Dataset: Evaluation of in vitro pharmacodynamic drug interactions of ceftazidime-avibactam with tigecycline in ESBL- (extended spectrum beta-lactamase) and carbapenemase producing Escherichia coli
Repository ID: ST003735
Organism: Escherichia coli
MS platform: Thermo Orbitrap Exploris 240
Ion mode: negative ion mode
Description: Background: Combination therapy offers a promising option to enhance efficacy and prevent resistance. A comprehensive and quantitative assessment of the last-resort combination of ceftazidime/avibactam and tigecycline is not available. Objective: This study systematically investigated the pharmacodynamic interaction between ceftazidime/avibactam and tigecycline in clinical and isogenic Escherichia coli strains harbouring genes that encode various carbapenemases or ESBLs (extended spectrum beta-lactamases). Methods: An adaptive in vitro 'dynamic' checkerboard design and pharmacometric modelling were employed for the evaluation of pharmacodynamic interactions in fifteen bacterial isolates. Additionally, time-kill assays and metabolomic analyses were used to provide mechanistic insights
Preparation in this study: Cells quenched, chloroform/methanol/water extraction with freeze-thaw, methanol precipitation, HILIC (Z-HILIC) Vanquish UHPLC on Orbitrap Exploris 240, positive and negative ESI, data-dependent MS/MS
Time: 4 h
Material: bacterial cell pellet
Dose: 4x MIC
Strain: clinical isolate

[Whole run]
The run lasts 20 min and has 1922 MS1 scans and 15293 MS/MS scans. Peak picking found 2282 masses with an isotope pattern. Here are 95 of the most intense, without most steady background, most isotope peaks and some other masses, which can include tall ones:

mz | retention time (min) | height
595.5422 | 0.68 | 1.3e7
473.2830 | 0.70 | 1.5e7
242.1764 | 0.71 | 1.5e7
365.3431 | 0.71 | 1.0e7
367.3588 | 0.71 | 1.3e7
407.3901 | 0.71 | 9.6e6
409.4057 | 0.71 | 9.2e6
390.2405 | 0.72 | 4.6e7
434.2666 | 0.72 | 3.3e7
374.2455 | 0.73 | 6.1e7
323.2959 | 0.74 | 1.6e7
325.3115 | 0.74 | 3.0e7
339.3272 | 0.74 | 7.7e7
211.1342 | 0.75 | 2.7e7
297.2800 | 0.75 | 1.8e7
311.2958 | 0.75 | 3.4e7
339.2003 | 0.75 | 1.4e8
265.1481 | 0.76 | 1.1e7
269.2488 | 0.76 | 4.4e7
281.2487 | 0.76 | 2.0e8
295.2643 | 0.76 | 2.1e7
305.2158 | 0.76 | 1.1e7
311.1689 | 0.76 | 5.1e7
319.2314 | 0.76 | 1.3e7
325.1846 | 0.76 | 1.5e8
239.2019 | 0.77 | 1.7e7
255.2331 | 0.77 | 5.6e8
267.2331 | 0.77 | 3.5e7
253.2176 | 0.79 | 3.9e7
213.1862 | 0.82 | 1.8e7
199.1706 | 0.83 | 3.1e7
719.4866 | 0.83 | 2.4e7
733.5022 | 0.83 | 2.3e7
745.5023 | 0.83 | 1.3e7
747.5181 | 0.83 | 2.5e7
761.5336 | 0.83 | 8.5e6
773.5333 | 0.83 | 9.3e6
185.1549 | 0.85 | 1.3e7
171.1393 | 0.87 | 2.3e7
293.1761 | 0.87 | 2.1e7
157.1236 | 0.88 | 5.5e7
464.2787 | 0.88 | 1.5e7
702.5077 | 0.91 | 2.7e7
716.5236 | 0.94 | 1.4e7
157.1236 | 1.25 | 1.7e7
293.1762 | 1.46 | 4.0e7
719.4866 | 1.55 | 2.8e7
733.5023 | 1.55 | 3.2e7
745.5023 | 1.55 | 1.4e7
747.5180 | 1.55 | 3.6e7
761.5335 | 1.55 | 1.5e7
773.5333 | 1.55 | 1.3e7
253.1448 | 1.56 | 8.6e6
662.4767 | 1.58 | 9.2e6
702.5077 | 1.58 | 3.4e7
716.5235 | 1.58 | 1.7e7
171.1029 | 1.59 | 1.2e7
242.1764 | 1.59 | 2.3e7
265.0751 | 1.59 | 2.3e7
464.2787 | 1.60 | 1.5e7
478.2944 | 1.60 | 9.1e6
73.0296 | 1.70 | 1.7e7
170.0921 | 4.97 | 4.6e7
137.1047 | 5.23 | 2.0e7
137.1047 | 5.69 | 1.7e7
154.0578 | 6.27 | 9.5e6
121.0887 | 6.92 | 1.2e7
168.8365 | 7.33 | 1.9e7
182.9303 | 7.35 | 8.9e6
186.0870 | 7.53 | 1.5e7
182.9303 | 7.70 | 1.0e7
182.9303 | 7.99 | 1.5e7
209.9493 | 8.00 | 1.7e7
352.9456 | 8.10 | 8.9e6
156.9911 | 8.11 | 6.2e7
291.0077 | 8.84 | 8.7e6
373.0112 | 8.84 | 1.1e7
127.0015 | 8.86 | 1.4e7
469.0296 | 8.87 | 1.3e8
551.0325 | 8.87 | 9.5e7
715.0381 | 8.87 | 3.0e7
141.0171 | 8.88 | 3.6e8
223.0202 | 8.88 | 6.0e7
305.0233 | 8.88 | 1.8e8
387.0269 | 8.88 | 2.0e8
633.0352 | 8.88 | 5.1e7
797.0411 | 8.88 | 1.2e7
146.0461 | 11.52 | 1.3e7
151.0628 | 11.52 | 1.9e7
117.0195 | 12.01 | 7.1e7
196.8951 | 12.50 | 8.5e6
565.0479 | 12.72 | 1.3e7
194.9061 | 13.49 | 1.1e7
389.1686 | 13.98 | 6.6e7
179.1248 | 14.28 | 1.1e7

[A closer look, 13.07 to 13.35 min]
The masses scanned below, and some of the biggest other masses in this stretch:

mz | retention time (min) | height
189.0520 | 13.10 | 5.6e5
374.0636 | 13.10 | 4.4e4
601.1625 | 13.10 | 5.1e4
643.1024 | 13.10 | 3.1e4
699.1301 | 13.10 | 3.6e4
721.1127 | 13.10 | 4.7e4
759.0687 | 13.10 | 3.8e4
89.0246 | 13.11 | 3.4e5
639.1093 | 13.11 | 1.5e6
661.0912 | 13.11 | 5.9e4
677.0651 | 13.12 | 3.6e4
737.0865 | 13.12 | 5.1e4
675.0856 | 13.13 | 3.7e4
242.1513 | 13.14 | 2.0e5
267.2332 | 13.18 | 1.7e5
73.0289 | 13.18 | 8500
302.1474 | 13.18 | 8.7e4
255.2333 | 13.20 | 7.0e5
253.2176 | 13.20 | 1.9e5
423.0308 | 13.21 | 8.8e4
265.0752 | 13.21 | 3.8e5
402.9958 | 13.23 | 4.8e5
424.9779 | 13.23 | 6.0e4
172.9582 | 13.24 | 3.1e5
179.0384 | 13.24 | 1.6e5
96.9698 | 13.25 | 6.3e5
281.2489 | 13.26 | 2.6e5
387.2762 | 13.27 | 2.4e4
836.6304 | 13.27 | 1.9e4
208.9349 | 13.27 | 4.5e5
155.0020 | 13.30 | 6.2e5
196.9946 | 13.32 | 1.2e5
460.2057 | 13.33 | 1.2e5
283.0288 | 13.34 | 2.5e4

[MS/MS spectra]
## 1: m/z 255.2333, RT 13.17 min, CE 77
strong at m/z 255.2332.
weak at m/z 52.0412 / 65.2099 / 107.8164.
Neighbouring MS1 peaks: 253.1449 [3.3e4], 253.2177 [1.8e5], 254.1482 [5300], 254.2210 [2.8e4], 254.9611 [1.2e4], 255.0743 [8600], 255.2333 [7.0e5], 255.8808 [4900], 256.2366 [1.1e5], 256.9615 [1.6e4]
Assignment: Composition C16H31O2-; not identified further. A better scan would help confirm this.

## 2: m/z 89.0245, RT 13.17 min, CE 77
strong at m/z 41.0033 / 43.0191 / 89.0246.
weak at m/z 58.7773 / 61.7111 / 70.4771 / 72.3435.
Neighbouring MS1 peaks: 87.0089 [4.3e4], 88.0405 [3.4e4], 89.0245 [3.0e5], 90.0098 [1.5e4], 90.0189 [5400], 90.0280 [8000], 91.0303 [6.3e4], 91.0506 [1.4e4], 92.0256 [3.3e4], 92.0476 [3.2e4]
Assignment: Composition C3H5O3-; not identified further.
Peak formulas, by exact mass:
- m/z 41.0033 C2HO-
- m/z 43.0191 C2H3O-
- m/z 89.0246 precursor

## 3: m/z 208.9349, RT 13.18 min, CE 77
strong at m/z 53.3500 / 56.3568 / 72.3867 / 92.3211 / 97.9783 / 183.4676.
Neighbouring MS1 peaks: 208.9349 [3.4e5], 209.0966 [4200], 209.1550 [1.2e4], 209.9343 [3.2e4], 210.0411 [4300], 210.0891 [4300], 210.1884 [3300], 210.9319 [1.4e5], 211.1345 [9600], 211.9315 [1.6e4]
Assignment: Tentative composition C2H6ClO5S2-. This ion alone may not settle the call. Much of the strong signal is not assigned to this ion.

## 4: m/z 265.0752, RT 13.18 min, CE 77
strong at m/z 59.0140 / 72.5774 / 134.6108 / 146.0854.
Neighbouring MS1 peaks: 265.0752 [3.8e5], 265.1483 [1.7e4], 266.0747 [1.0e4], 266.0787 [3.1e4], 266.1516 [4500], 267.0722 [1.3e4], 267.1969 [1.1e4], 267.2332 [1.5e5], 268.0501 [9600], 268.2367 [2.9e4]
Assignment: Tentative composition C10H17O6S-. A better scan would help confirm this.
Peak formulas, by exact mass:
- m/z 59.0140 C2H3O2-

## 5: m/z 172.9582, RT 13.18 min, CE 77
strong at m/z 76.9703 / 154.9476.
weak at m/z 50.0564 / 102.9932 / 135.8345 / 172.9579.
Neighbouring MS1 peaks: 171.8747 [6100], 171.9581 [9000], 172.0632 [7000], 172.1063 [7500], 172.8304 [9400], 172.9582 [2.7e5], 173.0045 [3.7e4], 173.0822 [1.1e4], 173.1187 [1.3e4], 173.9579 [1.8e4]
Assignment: Reads as inorganic or metal-containing ion.

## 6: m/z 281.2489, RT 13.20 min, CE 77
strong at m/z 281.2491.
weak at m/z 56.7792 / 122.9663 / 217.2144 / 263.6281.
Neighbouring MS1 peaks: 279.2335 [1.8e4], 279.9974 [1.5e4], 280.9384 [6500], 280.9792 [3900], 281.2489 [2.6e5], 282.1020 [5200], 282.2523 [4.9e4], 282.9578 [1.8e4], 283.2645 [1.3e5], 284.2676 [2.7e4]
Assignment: Composition C18H33O2-; not identified further. A better scan would help confirm this.

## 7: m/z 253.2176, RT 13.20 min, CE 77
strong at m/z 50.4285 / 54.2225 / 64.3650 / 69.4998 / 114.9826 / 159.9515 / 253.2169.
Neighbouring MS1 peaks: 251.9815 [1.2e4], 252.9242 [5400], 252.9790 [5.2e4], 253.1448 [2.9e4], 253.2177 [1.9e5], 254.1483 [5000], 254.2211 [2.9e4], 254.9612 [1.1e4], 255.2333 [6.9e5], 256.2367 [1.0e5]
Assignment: Composition C16H29O2-; not identified further. A better scan would help confirm this. Much of the strong signal is not assigned to this ion.

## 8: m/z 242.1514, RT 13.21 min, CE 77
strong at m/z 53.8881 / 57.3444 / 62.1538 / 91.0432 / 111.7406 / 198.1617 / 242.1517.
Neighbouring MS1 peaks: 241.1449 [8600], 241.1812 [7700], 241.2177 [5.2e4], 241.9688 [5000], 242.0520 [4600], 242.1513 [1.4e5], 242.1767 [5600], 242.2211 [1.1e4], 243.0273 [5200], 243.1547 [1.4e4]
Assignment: Composition C11H20N3O3-; not identified further. A better scan would help confirm this.

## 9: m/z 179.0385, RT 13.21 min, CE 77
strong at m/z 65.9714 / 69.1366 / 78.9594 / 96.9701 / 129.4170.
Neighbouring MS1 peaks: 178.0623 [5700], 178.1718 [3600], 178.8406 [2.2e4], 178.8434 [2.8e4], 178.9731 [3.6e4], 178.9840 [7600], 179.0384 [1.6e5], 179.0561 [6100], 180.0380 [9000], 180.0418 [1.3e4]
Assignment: Reads as inorganic or metal-containing ion.

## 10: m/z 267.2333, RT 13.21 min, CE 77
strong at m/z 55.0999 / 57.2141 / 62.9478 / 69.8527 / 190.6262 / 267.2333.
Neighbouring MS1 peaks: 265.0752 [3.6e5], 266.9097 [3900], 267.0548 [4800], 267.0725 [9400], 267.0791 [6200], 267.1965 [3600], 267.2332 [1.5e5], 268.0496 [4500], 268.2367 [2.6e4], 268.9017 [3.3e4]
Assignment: Tentative composition C17H31O2-. A better scan would help confirm this. Much of the strong signal is not assigned to this ion.

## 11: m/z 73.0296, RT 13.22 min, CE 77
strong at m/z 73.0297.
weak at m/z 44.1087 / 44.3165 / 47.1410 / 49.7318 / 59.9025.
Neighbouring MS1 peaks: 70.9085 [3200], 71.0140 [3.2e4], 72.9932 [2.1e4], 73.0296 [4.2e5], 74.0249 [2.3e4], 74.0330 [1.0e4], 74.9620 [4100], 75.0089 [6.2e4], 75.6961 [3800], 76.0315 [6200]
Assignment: Tentative composition C3H5O2-. A better scan would help confirm this.

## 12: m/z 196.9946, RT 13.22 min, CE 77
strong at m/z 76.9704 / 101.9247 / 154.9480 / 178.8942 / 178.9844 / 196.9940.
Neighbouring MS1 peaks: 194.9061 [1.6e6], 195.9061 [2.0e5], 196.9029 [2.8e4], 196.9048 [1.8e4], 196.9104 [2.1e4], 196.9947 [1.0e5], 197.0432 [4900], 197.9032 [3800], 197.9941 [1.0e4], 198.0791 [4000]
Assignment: Reads as inorganic or metal-containing ion.

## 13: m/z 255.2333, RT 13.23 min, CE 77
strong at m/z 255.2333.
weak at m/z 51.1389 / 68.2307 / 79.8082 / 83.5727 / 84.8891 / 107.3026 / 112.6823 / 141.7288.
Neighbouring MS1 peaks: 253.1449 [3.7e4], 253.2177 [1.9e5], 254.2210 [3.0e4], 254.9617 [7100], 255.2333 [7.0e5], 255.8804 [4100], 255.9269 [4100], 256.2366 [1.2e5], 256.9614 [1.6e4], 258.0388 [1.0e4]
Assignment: Tentative composition C16H31O2-. A better scan would help confirm this.

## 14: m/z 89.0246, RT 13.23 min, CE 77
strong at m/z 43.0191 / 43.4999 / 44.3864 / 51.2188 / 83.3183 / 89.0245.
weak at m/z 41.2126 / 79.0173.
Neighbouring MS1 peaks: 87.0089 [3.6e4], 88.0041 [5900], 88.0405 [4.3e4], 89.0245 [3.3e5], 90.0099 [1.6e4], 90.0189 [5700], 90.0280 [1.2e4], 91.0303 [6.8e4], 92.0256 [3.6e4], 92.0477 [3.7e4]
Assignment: Composition C3H5O3-; not identified further. A better scan would help confirm this.

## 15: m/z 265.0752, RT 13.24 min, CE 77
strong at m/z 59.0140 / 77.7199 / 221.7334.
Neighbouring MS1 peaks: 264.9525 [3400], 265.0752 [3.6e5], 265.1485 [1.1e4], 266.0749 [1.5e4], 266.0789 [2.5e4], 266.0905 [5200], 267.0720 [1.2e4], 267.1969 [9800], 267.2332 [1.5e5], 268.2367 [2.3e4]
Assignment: Tentative composition C10H17O6S-. A better scan would help confirm this.
Peak formulas, by exact mass:
- m/z 59.0140 C2H3O2-

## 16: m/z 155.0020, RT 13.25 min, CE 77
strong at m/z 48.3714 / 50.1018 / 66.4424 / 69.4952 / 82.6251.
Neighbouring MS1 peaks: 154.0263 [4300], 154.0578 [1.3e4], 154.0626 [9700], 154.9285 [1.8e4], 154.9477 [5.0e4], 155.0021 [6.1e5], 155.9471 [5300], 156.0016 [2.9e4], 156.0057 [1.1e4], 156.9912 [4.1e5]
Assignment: Tentative composition C3H7O5S-. A better scan would help confirm this.

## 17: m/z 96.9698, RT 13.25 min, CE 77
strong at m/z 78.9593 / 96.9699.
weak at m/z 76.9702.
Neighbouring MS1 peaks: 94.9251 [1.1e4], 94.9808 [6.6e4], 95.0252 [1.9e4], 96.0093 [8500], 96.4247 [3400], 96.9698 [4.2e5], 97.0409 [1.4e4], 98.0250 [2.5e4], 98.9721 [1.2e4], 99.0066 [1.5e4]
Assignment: Composition CH2ClO3-; not identified further. A better scan would help confirm this.
Candidates for CH3ClO3 [M-H]-, with the chance of each:
- chloromethanetriol, OC(O)(O)Cl, p=0.15
- something else, p=0.85
Peak formulas, by exact mass:
- m/z 78.9593 CClO2-
- m/z 96.9699 precursor

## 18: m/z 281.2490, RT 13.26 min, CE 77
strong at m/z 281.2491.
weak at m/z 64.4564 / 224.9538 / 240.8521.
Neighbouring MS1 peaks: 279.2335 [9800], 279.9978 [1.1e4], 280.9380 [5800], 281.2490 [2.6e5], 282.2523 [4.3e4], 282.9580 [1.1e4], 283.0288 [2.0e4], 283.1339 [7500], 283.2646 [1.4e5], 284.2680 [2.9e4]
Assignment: Composition C18H33O2-; not identified further. A better scan would help confirm this.

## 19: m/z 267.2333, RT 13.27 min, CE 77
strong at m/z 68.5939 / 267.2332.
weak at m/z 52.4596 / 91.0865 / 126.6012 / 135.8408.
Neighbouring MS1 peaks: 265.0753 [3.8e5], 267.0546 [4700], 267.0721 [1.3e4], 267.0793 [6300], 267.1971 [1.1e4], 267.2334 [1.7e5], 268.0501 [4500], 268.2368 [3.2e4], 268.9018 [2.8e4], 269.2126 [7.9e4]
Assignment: Tentative composition C17H31O2-. A better scan would help confirm this.

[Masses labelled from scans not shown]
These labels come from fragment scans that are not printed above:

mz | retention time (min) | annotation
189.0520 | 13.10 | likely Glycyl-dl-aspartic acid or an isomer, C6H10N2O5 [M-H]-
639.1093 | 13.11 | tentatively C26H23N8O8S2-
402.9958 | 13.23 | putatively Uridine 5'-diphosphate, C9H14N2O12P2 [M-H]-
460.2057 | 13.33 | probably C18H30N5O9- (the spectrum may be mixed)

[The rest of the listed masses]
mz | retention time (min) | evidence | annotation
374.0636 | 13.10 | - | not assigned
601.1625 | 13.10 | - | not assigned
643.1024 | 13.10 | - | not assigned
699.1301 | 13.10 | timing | probably [M+CH3COO]- of the molecule that gives 639.1093 (tentatively C26H24N8O8S2)
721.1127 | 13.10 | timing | probably [M-H+CH3COONa]- of the molecule that gives 639.1093 (tentatively C26H24N8O8S2)
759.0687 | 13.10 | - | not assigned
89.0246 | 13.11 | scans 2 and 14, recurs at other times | C3H5O3- (perhaps background, or a peak's tail)
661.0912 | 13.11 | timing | probably [M+Na-2H]- of the molecule that gives 639.1093 (tentatively C26H24N8O8S2)
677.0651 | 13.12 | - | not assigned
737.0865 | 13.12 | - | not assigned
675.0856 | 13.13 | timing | probably [M+Cl]- of the molecule that gives 639.1093 (tentatively C26H24N8O8S2)
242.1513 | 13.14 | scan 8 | probably C11H20N3O3-
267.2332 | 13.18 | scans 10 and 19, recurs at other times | tentatively C17H31O2- (the spectrum may be mixed) (perhaps background, or a peak's tail)
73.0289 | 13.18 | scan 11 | tentatively C3H5O2-
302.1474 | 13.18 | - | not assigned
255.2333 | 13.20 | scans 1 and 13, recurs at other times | probably C16H31O2- (perhaps background, or a peak's tail)
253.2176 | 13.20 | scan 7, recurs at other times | probably C16H29O2- (the spectrum may be mixed) (perhaps background, or a peak's tail)
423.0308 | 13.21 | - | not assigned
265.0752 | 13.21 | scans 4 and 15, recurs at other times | tentatively C10H17O6S- (perhaps background, or a peak's tail)
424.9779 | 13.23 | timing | probably [M+Na-2H]- of the molecule that gives 402.9958 (putatively Uridine 5'-diphosphate)
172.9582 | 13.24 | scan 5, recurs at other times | probably an inorganic or metal-containing ion (perhaps background, or a peak's tail)
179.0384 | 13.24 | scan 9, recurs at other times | probably an inorganic or metal-containing ion (perhaps background, or a peak's tail)
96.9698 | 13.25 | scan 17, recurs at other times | probably CH2ClO3- (perhaps background, or a peak's tail)
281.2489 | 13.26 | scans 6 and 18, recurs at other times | probably C18H33O2- (perhaps background, or a peak's tail)
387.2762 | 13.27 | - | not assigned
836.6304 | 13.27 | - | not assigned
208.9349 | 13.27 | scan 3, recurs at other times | tentatively C2H6ClO5S2- (the spectrum may be mixed) (perhaps background, or a peak's tail)
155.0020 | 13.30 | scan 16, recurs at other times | tentatively C3H7O5S- (perhaps background, or a peak's tail)
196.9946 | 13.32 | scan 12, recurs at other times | probably an inorganic or metal-containing ion (perhaps background, or a peak's tail)
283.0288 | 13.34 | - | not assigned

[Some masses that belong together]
- At 13.11 min, 5 masses probably come from one molecule, C26H24N8O8S2: 639.1093 [M-H]-, 699.1301 [M+CH3COO]-, 675.0856 [M+Cl]-, 661.0912 [M+Na-2H]- and 721.1127 [M-H+CH3COONa]-.
- At 13.23 min, 2 masses probably come from one molecule, putatively Uridine 5'-diphosphate (C9H14N2O12P2): 402.9958 [M-H]- and 424.9779 [M+Na-2H]-.